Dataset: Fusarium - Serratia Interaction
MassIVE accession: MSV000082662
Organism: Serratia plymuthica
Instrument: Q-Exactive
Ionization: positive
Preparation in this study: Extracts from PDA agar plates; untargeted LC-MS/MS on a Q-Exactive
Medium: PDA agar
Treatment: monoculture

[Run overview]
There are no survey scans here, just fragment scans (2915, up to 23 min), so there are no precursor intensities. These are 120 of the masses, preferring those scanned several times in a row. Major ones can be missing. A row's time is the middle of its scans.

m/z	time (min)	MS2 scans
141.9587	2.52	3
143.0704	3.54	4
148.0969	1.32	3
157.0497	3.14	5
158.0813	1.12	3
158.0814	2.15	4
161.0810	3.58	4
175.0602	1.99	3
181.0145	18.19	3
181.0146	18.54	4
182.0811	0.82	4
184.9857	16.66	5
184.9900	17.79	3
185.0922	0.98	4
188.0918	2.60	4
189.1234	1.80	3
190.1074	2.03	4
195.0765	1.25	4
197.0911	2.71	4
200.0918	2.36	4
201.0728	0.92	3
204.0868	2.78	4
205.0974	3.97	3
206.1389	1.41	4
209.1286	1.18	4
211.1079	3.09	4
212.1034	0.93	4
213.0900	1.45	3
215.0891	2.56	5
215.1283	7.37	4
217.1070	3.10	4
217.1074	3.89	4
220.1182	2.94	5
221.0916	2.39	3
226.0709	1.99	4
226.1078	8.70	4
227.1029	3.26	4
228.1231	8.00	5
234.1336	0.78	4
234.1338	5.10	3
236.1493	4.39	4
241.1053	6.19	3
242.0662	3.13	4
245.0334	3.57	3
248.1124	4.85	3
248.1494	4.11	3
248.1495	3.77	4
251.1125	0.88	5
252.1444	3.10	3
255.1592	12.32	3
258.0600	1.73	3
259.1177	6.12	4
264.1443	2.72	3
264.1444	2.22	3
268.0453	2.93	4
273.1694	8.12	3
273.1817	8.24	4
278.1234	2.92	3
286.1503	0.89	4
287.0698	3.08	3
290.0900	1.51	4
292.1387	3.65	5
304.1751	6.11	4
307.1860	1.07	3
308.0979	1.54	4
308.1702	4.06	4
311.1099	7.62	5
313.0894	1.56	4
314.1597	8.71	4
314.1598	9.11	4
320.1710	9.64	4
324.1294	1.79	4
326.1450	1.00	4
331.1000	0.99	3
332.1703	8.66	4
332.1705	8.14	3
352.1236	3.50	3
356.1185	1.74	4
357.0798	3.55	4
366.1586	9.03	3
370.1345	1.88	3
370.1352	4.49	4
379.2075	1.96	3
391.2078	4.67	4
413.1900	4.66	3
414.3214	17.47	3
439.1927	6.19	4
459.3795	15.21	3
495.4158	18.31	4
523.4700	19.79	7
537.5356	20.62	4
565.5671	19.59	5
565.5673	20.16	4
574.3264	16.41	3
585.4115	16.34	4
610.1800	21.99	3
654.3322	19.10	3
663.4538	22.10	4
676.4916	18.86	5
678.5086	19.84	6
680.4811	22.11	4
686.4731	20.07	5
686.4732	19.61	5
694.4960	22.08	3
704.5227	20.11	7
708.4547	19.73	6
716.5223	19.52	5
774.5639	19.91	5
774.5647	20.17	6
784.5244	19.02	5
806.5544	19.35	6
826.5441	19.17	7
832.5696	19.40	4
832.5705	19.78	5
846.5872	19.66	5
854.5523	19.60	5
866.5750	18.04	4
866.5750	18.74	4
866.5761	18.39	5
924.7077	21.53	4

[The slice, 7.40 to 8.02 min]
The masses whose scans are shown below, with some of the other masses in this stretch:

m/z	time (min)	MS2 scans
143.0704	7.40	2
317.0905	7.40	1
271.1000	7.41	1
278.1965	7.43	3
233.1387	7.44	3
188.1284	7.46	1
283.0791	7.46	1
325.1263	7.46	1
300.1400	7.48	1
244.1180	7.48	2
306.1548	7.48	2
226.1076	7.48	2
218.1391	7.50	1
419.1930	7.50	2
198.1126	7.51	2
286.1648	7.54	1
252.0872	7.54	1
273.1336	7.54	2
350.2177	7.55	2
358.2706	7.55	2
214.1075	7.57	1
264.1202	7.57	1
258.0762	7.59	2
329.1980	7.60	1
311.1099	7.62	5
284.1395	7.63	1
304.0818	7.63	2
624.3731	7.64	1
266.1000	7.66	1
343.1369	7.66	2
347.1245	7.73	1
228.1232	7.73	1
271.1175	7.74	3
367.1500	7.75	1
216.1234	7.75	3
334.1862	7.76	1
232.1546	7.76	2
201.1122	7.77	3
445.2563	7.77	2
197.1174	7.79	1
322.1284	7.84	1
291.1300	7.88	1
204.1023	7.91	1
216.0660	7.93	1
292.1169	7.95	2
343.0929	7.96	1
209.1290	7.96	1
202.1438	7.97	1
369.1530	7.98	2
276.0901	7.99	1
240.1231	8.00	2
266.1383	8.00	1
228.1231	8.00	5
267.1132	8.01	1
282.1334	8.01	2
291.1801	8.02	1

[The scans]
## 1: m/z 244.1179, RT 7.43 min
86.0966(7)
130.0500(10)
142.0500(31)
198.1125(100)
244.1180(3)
Likely formula C11H17NO5 ([M+H]+, ion C11H18NO5+).
Annotated peaks: 86.0966 = C5H12N+ (C6H6O5 lost); 130.0500 = C5H8NO3+ (C6H10O2 lost); 142.0500 = C6H8NO3+ (C5H10O2 lost); 198.1125 = C10H16NO3+ (CH2O2 lost); 244.1180 = C11H18NO5+ (precursor)

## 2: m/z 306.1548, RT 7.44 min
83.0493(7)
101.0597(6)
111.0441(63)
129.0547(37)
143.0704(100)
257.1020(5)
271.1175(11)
Composition C13H24NO7+; not identified further.
Annotated peaks: 83.0493 = C5H7O+; 101.0597 = C5H9O2+; 111.0441 = C6H7O2+ (C7H17NO5 lost); 129.0547 = C6H9O3+ (C7H15NO4 lost); 143.0704 = C7H11O3+ (C6H13NO4 lost); 257.1020 = C12H17O6+; 271.1175 = C13H19O6+ (H2O + NH3 lost)

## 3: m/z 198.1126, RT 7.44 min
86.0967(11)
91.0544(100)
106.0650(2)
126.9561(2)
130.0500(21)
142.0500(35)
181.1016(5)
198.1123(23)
Composition C10H16NO3+; not identified further.
Annotated peaks: 86.0967 = C5H12N+ (C5H4O3 lost); 91.0544 = C7H7+ (C3H9NO3 lost); 130.0500 = C5H8NO3+ (C5H8 lost); 142.0500 = C6H8NO3+ (C4H8 lost); 198.1123 = C10H16NO3+ (precursor)

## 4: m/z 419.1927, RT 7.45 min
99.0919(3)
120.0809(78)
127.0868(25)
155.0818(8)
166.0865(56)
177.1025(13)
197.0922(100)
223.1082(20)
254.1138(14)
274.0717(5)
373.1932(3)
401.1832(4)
Likely formula C20H26N4O6 ([M+H]+, ion C20H27N4O6+).
Annotated peaks: 120.0809 = C8H10N+; 127.0868 = C6H11N2O+; 155.0818 = C7H11N2O2+; 166.0865 = C9H12NO2+; 177.1025 = C10H13N2O+; 197.0922 = C9H13N2O3+; 223.1082 = C11H15N2O3+ (C9H12N2O3 lost); 254.1138 = C11H16N3O4+ (C9H11NO2 lost); 274.0717 = C14H12NO5+ (C6H15N3O lost)

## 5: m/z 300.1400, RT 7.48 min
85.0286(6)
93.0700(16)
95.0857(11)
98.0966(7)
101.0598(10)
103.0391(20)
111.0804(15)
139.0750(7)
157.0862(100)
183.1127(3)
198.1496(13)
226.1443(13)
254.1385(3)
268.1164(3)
Low-mass fragments fit 157.0862 C8H13O3+, 103.0391 C4H7O3+, 101.0598 C5H9O2+, 98.0966 C6H12N+, 95.0857 C7H11+, 93.0700 C7H9+, 85.0286 C4H5O2+.

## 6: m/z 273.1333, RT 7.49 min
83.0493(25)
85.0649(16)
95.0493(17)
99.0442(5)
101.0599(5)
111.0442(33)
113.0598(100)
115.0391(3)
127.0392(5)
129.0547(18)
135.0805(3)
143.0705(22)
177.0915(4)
Best ion formula, uncertain: C13H21O6+.
Annotated peaks: 83.0493 = C5H7O+ (C8H14O5 lost); 85.0649 = C5H9O+ (C8H12O5 lost); 95.0493 = C6H7O+ (C7H14O5 lost); 99.0442 = C5H7O2+ (C8H14O4 lost); 101.0599 = C5H9O2+ (C8H12O4 lost); 111.0442 = C6H7O2+ (C7H14O4 lost); 113.0598 = C6H9O2+ (C7H12O4 lost); 127.0392 = C6H7O3+ (C7H14O3 lost); 129.0547 = C6H9O3+ (C7H12O3 lost); 143.0705 = C7H11O3+ (C6H10O3 lost)

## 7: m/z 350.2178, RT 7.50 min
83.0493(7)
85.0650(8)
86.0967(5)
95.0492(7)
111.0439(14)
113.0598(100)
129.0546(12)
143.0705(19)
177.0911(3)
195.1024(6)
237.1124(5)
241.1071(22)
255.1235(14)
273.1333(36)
Likely formula C16H28O7 ([M+NH4]+, ion C16H32NO7+).
Annotated peaks: 83.0493 = C5H7O+; 85.0650 = C5H9O+; 95.0492 = C6H7O+; 111.0439 = C6H7O2+; 113.0598 = C6H9O2+; 129.0546 = C6H9O3+; 143.0705 = C7H11O3+; 237.1124 = C13H17O4+; 255.1235 = C13H19O5+; 273.1333 = C13H21O6+

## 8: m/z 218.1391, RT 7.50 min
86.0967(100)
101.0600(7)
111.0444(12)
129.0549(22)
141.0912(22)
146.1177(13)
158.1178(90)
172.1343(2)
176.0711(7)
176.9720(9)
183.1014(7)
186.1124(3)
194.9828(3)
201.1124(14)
Composition C10H20NO4+; not identified further.
Annotated peaks: 86.0967 = C5H12N+ (C5H8O4 lost); 101.0600 = C5H9O2+ (C5H11NO2 lost); 111.0444 = C6H7O2+; 129.0549 = C6H9O3+ (C4H11NO lost); 141.0912 = C8H13O2+ (C2H7NO2 lost); 146.1177 = C7H16NO2+ (C3H4O2 lost); 158.1178 = C8H16NO2+ (C2H4O2 lost); 183.1014 = C10H15O3+ (H2O + NH3 lost); 201.1124 = C10H17O4+ (NH3 lost)

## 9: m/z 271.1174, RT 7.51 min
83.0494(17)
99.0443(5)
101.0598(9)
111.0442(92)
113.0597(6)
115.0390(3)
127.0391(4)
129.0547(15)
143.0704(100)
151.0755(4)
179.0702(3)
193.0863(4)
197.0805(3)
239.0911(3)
Best ion formula, uncertain: C13H19O6+.
Annotated peaks: 83.0494 = C5H7O+ (C8H12O5 lost); 99.0443 = C5H7O2+ (C8H12O4 lost); 101.0598 = C5H9O2+ (C8H10O4 lost); 111.0442 = C6H7O2+ (C7H12O4 lost); 113.0597 = C6H9O2+ (C7H10O4 lost); 129.0547 = C6H9O3+ (C7H10O3 lost); 143.0704 = C7H11O3+ (C6H8O3 lost)

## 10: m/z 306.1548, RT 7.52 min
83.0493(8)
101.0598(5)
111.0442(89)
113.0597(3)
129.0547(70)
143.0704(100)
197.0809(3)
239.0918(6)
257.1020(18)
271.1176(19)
Composition C13H24NO7+; not identified further.
Annotated peaks: 83.0493 = C5H7O+; 101.0598 = C5H9O2+; 111.0442 = C6H7O2+ (C7H17NO5 lost); 129.0547 = C6H9O3+ (C7H15NO4 lost); 143.0704 = C7H11O3+ (C6H13NO4 lost); 239.0918 = C12H15O5+; 257.1020 = C12H17O6+; 271.1176 = C13H19O6+ (H2O + NH3 lost)

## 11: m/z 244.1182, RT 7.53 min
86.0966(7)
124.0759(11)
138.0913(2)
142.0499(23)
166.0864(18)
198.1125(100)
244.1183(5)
Composition C11H18NO5+; not identified further.
Annotated peaks: 86.0966 = C5H12N+ (C6H6O5 lost); 124.0759 = C7H10NO+ (C4H8O4 lost); 142.0499 = C6H8NO3+ (C5H10O2 lost); 166.0864 = C9H12NO2+ (C2H6O3 lost); 198.1125 = C10H16NO3+ (CH2O2 lost); 244.1183 = C11H18NO5+ (precursor)
Chance of each structure for C11H19NO6 [M+H-H2O]+: Leucinopine, CC(C)CC(NC(CCC(=O)O)C(=O)O)C(=O)O (19%); other (81%)

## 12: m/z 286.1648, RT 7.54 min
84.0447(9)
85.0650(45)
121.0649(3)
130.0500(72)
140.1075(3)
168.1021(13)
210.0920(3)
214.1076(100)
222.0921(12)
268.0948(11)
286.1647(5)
[M+H]+ of C14H23NO5; best candidate, uncertain: CC(C)(C)OC(=O)C1CCC(=O)N1C(=O)OC(C)(C)C.
Annotated peaks: 84.0447 = C4H6NO+; 85.0650 = C5H9O+; 130.0500 = C5H8NO3+ (C9H16O2 lost); 168.1021 = C9H14NO2+ (C5H10O3 lost); 214.1076 = C10H16NO4+ (C4H8O lost); 286.1647 = C14H24NO5+ (precursor)
Chance of each structure for C14H23NO5 [M+H]+: CC(C)(C)OC(=O)C1CCC(=O)N1C(=O)OC(C)(C)C (60%); other (40%)

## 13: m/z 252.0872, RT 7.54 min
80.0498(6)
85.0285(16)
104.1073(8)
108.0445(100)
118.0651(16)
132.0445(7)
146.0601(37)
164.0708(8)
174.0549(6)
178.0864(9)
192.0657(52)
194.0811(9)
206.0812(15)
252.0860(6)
Likely formula C12H13NO5 ([M+H]+, ion C12H14NO5+).
Annotated peaks: 80.0498 = C5H6N+ (C7H8O5 lost); 85.0285 = C4H5O2+ (C8H9NO3 lost); 108.0445 = C6H6NO+ (C6H8O4 lost); 118.0651 = C8H8N+ (C4H6O5 lost); 132.0445 = C8H6NO+ (C4H8O4 lost); 146.0601 = C9H8NO+ (C3H6O4 lost); 164.0708 = C9H10NO2+ (C3H4O3 lost); 174.0549 = C10H8NO2+ (C2H6O3 lost); 178.0864 = C10H12NO2+ (C2H2O3 lost); 192.0657 = C10H10NO3+ (C2H4O2 lost); 194.0811 = C10H12NO3+ (C2H2O2 lost); 206.0812 = C11H12NO3+ (CH2O2 lost); 252.0860 = C12H14NO5+ (precursor)

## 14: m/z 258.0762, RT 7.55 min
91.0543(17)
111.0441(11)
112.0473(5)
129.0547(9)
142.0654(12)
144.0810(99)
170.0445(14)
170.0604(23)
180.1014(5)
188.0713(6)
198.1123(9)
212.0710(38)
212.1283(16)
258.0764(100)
Composition C14H12NO4+; not identified further.
Annotated peaks: 91.0543 = C7H7+ (C7H5NO4 lost); 111.0441 = C6H7O2+ (C8H5NO2 lost); 142.0654 = C10H8N+ (C4H4O4 lost); 144.0810 = C10H10N+ (C4H2O4 lost); 170.0445 = C7H8NO4+ (C7H4 lost); 170.0604 = C11H8NO+ (C3H4O3 lost); 188.0713 = C11H10NO2+ (C3H2O2 lost); 212.0710 = C13H10NO2+ (CH2O2 lost); 258.0764 = C14H12NO4+ (precursor)

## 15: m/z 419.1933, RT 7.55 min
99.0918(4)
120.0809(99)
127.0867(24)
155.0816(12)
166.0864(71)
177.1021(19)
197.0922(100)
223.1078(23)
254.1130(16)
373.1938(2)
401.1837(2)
Likely formula C20H26N4O6 ([M+H]+, ion C20H27N4O6+).
Annotated peaks: 120.0809 = C8H10N+; 127.0867 = C6H11N2O+; 155.0816 = C7H11N2O2+; 166.0864 = C9H12NO2+; 177.1021 = C10H13N2O+; 197.0922 = C9H13N2O3+; 223.1078 = C11H15N2O3+ (C9H12N2O3 lost); 254.1130 = C11H16N3O4+ (C9H11NO2 lost)

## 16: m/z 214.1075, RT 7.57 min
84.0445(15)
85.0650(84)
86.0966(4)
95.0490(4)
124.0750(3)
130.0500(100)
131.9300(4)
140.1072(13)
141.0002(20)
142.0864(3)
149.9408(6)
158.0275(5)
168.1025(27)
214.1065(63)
Composition C10H16NO4+; not identified further. Likely class: Carboxylic acids and derivatives.
Annotated peaks: 84.0445 = C4H6NO+ (C6H10O3 lost); 85.0650 = C5H9O+ (C5H7NO3 lost); 86.0966 = C5H12N+ (C5H4O4 lost); 130.0500 = C5H8NO3+ (C5H8O lost); 140.1072 = C8H14NO+ (C2H2O3 lost); 168.1025 = C9H14NO2+ (CH2O2 lost); 214.1065 = C10H16NO4+ (precursor)

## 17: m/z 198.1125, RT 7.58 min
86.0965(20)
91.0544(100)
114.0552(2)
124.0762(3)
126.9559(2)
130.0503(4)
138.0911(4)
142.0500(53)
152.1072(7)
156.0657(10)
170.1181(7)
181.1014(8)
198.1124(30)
Composition C10H16NO3+; not identified further.
Annotated peaks: 86.0965 = C5H12N+ (C5H4O3 lost); 91.0544 = C7H7+ (C3H9NO3 lost); 130.0503 = C5H8NO3+ (C5H8 lost); 142.0500 = C6H8NO3+ (C4H8 lost); 152.1072 = C9H14NO+ (CH2O2 lost); 156.0657 = C7H10NO3+ (C3H6 lost); 170.1181 = C9H16NO2+ (CO lost); 198.1124 = C10H16NO3+ (precursor)

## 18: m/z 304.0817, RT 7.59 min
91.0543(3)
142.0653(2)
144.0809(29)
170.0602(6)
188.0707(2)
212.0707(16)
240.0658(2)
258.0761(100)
Likely formula C15H13NO6 ([M+H]+, ion C15H14NO6+).
Annotated peaks: 144.0809 = C10H10N+ (C5H4O6 lost); 170.0602 = C11H8NO+ (C4H6O5 lost); 212.0707 = C13H10NO2+ (C2H4O4 lost); 258.0761 = C14H12NO4+ (CH2O2 lost)

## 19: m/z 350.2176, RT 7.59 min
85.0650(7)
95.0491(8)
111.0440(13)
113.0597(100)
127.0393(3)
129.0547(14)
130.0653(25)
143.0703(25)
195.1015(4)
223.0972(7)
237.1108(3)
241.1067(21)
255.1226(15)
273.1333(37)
Composition C16H32NO7+; not identified further.
Annotated peaks: 85.0650 = C5H9O+; 95.0491 = C6H7O+; 111.0440 = C6H7O2+; 113.0597 = C6H9O2+; 129.0547 = C6H9O3+; 143.0703 = C7H11O3+; 255.1226 = C13H19O5+; 273.1333 = C13H21O6+

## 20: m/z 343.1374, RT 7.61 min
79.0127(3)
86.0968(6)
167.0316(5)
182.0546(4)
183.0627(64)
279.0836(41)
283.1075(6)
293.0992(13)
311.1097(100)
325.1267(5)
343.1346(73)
Composition C14H24NaO8+; not identified further.
Annotated peaks: 167.0316 = C6H8NaO4+ (C8H16O4 lost); 183.0627 = C7H12NaO4+ (C7H12O4 lost); 311.1097 = C13H20NaO7+ (CH4O lost); 325.1267 = C14H22NaO7+ (H2O lost); 343.1346 = C14H24NaO8+ (precursor)

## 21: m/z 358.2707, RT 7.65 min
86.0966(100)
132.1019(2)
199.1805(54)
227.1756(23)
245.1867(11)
Likely formula C18H35N3O4 ([M+H]+, ion C18H36N3O4+).
Annotated peaks: 86.0966 = C5H12N+; 199.1805 = C11H23N2O+ (C7H13NO3 lost); 227.1756 = C12H23N2O2+ (C6H13NO2 lost); 245.1867 = C12H25N2O3+ (C6H11NO lost)
Chance of each structure for C18H35N3O4 [M+H]+: Leu-leu-leu, CC(C)CC(N)C(=O)NC(CC(C)C)C(=O)NC(CC(C)C)C(=O)O (15%); Ile-Ile-Ile, CCC(C)C(N)C(=O)NC(C(=O)NC(C(=O)O)C(C)CC)C(C)CC (4%); other (81%)

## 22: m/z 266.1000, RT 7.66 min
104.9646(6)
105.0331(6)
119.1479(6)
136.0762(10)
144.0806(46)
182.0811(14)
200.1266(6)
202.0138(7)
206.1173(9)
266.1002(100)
Best ion formula, uncertain: C11H17NNaO5+. This ion alone may not settle the call.
Annotated peaks: 105.0331 = C7H5O+; 136.0762 = C8H10NO+ (C3H7NaO4 lost); 144.0806 = C10H10N+; 182.0811 = C9H12NO3+ (C2H5NaO2 lost); 266.1002 = C11H17NNaO5+ (precursor)

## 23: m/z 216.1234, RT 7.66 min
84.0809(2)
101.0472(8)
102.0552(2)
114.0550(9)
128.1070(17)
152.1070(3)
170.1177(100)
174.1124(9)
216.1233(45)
Likely formula C10H17NO4 ([M+H]+, ion C10H18NO4+).
Annotated peaks: 114.0550 = C5H8NO2+ (C5H10O2 lost); 128.1070 = C7H14NO+ (C3H4O3 lost); 170.1177 = C9H16NO2+ (CH2O2 lost); 174.1124 = C8H16NO3+ (C2H2O lost); 216.1233 = C10H18NO4+ (precursor)

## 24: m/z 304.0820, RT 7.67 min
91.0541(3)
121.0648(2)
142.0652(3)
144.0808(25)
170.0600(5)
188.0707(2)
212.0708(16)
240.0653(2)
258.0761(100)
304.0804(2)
Likely formula C15H13NO6 ([M+H]+, ion C15H14NO6+).
Annotated peaks: 144.0808 = C10H10N+ (C5H4O6 lost); 170.0600 = C11H8NO+ (C4H6O5 lost); 212.0708 = C13H10NO2+ (C2H4O4 lost); 258.0761 = C14H12NO4+ (CH2O2 lost); 304.0804 = C15H14NO6+ (precursor)

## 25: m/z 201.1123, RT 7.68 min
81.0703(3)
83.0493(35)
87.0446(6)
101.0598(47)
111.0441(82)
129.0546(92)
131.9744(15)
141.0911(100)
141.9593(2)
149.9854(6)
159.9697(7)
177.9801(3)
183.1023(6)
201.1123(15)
Composition C10H17O4+; not identified further.
Annotated peaks: 83.0493 = C5H7O+ (C5H10O3 lost); 87.0446 = C4H7O2+ (C6H10O2 lost); 101.0598 = C5H9O2+ (C5H8O2 lost); 111.0441 = C6H7O2+ (C4H10O2 lost); 129.0546 = C6H9O3+ (C4H8O lost); 141.0911 = C8H13O2+ (C2H4O2 lost); 183.1023 = C10H15O3+ (H2O lost); 201.1123 = C10H17O4+ (precursor)

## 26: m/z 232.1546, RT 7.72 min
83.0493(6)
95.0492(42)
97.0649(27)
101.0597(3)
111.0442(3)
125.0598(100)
Composition C11H22NO4+; not identified further.
Annotated peaks: 83.0493 = C5H7O+ (C6H15NO3 lost); 95.0492 = C6H7O+; 97.0649 = C6H9O+ (C5H13NO3 lost); 125.0598 = C7H9O2+

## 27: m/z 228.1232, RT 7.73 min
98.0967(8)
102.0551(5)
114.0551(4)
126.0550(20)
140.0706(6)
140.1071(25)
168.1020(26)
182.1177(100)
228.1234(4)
Likely formula C11H17NO4 ([M+H]+, ion C11H18NO4+).
Annotated peaks: 98.0967 = C6H12N+ (C5H6O4 lost); 102.0551 = C4H8NO2+ (C7H10O2 lost); 126.0550 = C6H8NO2+ (C5H10O2 lost); 140.0706 = C7H10NO2+ (C4H8O2 lost); 140.1071 = C8H14NO+ (C3H4O3 lost); 168.1020 = C9H14NO2+ (C2H4O2 lost); 182.1177 = C10H16NO2+ (CH2O2 lost); 228.1234 = C11H18NO4+ (precursor)
Chance of each structure for C11H17NO4 [M+H]+: 2-(2,6-dioxopiperidin-1-yl)-4-methylpentanoic acid, CC(C)CC(C(=O)O)N1C(=O)CCCC1=O (14%); 2-(2,6-dioxopiperidin-1-yl)-3-methylpentanoic acid, CCC(C)C(C(=O)O)N1C(=O)CCCC1=O (14%); 2-(2,6-dioxopiperidin-1-yl)hexanoic acid, CCCCC(C(=O)O)N1C(=O)CCCC1=O (8%); other (64%)

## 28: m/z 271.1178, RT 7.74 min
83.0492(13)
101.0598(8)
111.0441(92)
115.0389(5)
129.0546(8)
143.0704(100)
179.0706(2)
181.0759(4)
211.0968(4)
Best ion formula, uncertain: C13H19O6+.
Annotated peaks: 83.0492 = C5H7O+ (C8H12O5 lost); 101.0598 = C5H9O2+ (C8H10O4 lost); 111.0441 = C6H7O2+ (C7H12O4 lost); 115.0389 = C5H7O3+ (C8H12O3 lost); 129.0546 = C6H9O3+ (C7H10O3 lost); 143.0704 = C7H11O3+ (C6H8O3 lost); 211.0968 = C11H15O4+ (C2H4O2 lost)

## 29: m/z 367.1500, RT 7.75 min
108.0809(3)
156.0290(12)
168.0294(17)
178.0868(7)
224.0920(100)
Likely formula C17H22N2O7 ([M+H]+, ion C17H23N2O7+). Likely class: Carboxylic acids and derivatives.
Annotated peaks: 156.0290 = C6H6NO4+; 168.0294 = C7H6NO4+ (C10H17NO3 lost); 178.0868 = C10H12NO2+ (C7H11NO5 lost); 224.0920 = C11H14NO4+ (C6H9NO3 lost)

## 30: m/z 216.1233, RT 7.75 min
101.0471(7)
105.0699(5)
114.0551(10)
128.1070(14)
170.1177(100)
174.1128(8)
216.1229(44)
Likely formula C10H17NO4 ([M+H]+, ion C10H18NO4+).
Annotated peaks: 105.0699 = C8H9+; 114.0551 = C5H8NO2+ (C5H10O2 lost); 128.1070 = C7H14NO+ (C3H4O3 lost); 170.1177 = C9H16NO2+ (CH2O2 lost); 174.1128 = C8H16NO3+ (C2H2O lost); 216.1229 = C10H18NO4+ (precursor)

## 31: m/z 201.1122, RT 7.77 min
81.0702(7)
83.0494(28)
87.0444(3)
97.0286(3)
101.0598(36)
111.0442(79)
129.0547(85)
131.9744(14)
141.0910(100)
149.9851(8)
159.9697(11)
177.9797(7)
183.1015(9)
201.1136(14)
Composition C10H17O4+; not identified further.
Annotated peaks: 81.0702 = C6H9+ (C4H8O4 lost); 83.0494 = C5H7O+ (C5H10O3 lost); 101.0598 = C5H9O2+ (C5H8O2 lost); 111.0442 = C6H7O2+ (C4H10O2 lost); 129.0547 = C6H9O3+ (C4H8O lost); 141.0910 = C8H13O2+ (C2H4O2 lost); 183.1015 = C10H15O3+ (H2O lost); 201.1136 = C10H17O4+ (precursor)

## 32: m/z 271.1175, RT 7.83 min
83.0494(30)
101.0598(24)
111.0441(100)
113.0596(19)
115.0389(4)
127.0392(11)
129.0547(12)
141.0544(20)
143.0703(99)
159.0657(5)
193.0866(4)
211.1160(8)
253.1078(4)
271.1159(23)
Best ion formula, uncertain: C13H19O6+.
Annotated peaks: 83.0494 = C5H7O+ (C8H12O5 lost); 101.0598 = C5H9O2+ (C8H10O4 lost); 111.0441 = C6H7O2+ (C7H12O4 lost); 113.0596 = C6H9O2+ (C7H10O4 lost); 115.0389 = C5H7O3+ (C8H12O3 lost); 127.0392 = C6H7O3+ (C7H12O3 lost); 129.0547 = C6H9O3+ (C7H10O3 lost); 141.0544 = C7H9O3+ (C6H10O3 lost); 143.0703 = C7H11O3+ (C6H8O3 lost); 159.0657 = C7H11O4+ (C6H8O2 lost); 271.1159 = C13H19O6+ (precursor)

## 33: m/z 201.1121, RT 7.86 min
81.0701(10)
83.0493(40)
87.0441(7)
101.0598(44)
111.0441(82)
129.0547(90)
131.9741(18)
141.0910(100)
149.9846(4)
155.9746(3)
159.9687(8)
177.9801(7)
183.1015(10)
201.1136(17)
Composition C10H17O4+; not identified further.
Annotated peaks: 81.0701 = C6H9+ (C4H8O4 lost); 83.0493 = C5H7O+ (C5H10O3 lost); 87.0441 = C4H7O2+ (C6H10O2 lost); 101.0598 = C5H9O2+ (C5H8O2 lost); 111.0441 = C6H7O2+ (C4H10O2 lost); 129.0547 = C6H9O3+ (C4H8O lost); 141.0910 = C8H13O2+ (C2H4O2 lost); 183.1015 = C10H15O3+ (H2O lost); 201.1136 = C10H17O4+ (precursor)

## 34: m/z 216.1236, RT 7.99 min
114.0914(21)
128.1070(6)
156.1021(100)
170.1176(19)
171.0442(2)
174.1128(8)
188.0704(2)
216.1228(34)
Likely formula C10H17NO4 ([M+H]+, ion C10H18NO4+).
Annotated peaks: 114.0914 = C6H12NO+ (C4H6O3 lost); 128.1070 = C7H14NO+ (C3H4O3 lost); 156.1021 = C8H14NO2+ (C2H4O2 lost); 170.1176 = C9H16NO2+ (CH2O2 lost); 174.1128 = C8H16NO3+ (C2H2O lost); 216.1228 = C10H18NO4+ (precursor)

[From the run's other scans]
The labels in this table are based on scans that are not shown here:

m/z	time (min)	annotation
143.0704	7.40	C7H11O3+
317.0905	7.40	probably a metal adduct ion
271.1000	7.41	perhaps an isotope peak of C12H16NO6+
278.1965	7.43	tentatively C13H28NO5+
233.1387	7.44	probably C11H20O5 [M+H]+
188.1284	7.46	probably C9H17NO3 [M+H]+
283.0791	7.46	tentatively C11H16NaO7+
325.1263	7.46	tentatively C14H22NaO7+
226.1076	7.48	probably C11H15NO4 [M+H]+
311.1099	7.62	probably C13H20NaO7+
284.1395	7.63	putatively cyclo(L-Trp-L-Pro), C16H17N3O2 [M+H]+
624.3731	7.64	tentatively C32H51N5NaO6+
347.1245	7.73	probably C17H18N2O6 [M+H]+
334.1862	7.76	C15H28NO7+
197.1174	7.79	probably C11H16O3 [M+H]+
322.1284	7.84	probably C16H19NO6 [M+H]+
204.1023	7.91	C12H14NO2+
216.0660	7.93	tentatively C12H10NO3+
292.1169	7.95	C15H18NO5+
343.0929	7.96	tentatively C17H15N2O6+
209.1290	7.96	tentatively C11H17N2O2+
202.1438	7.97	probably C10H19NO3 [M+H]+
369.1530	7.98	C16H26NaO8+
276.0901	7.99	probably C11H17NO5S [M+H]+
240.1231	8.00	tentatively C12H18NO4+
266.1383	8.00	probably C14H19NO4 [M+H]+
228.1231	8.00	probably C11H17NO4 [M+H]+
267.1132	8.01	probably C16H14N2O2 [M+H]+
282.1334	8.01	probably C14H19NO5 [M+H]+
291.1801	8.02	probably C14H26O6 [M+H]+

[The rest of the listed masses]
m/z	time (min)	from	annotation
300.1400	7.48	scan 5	unknown
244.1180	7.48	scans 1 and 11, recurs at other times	probably C11H17NO5 [M+H]+ (perhaps background, or a peak's tail)
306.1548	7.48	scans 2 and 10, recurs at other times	C13H24NO7+ (perhaps background, or a peak's tail)
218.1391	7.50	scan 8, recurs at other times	C10H20NO4+ (perhaps background, or a peak's tail)
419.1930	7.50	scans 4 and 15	probably C20H26N4O6 [M+H]+
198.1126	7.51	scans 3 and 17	C10H16NO3+
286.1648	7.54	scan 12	tentatively CC(C)(C)OC(=O)C1CCC(=O)N1C(=O)OC(C)(C)C, C14H23NO5 [M+H]+
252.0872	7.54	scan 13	probably C12H13NO5 [M+H]+
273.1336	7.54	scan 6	tentatively C13H21O6+
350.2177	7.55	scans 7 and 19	probably C16H28O7 [M+NH4]+
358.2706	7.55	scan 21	probably C18H35N3O4 [M+H]+
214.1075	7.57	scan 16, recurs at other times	C10H16NO4+ (perhaps background, or a peak's tail)
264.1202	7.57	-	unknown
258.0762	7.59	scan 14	C14H12NO4+
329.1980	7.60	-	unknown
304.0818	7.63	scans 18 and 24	probably C15H13NO6 [M+H]+
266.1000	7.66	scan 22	tentatively C11H17NNaO5+
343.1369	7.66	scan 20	C14H24NaO8+
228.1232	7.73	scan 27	probably C11H17NO4 [M+H]+
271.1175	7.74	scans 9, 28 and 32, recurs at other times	tentatively C13H19O6+ (perhaps background, or a peak's tail)
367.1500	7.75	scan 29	probably C17H22N2O7 [M+H]+
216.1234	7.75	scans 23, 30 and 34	probably C10H17NO4 [M+H]+
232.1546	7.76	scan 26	C11H22NO4+
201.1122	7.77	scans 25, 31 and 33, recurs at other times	C10H17O4+ (perhaps background, or a peak's tail)
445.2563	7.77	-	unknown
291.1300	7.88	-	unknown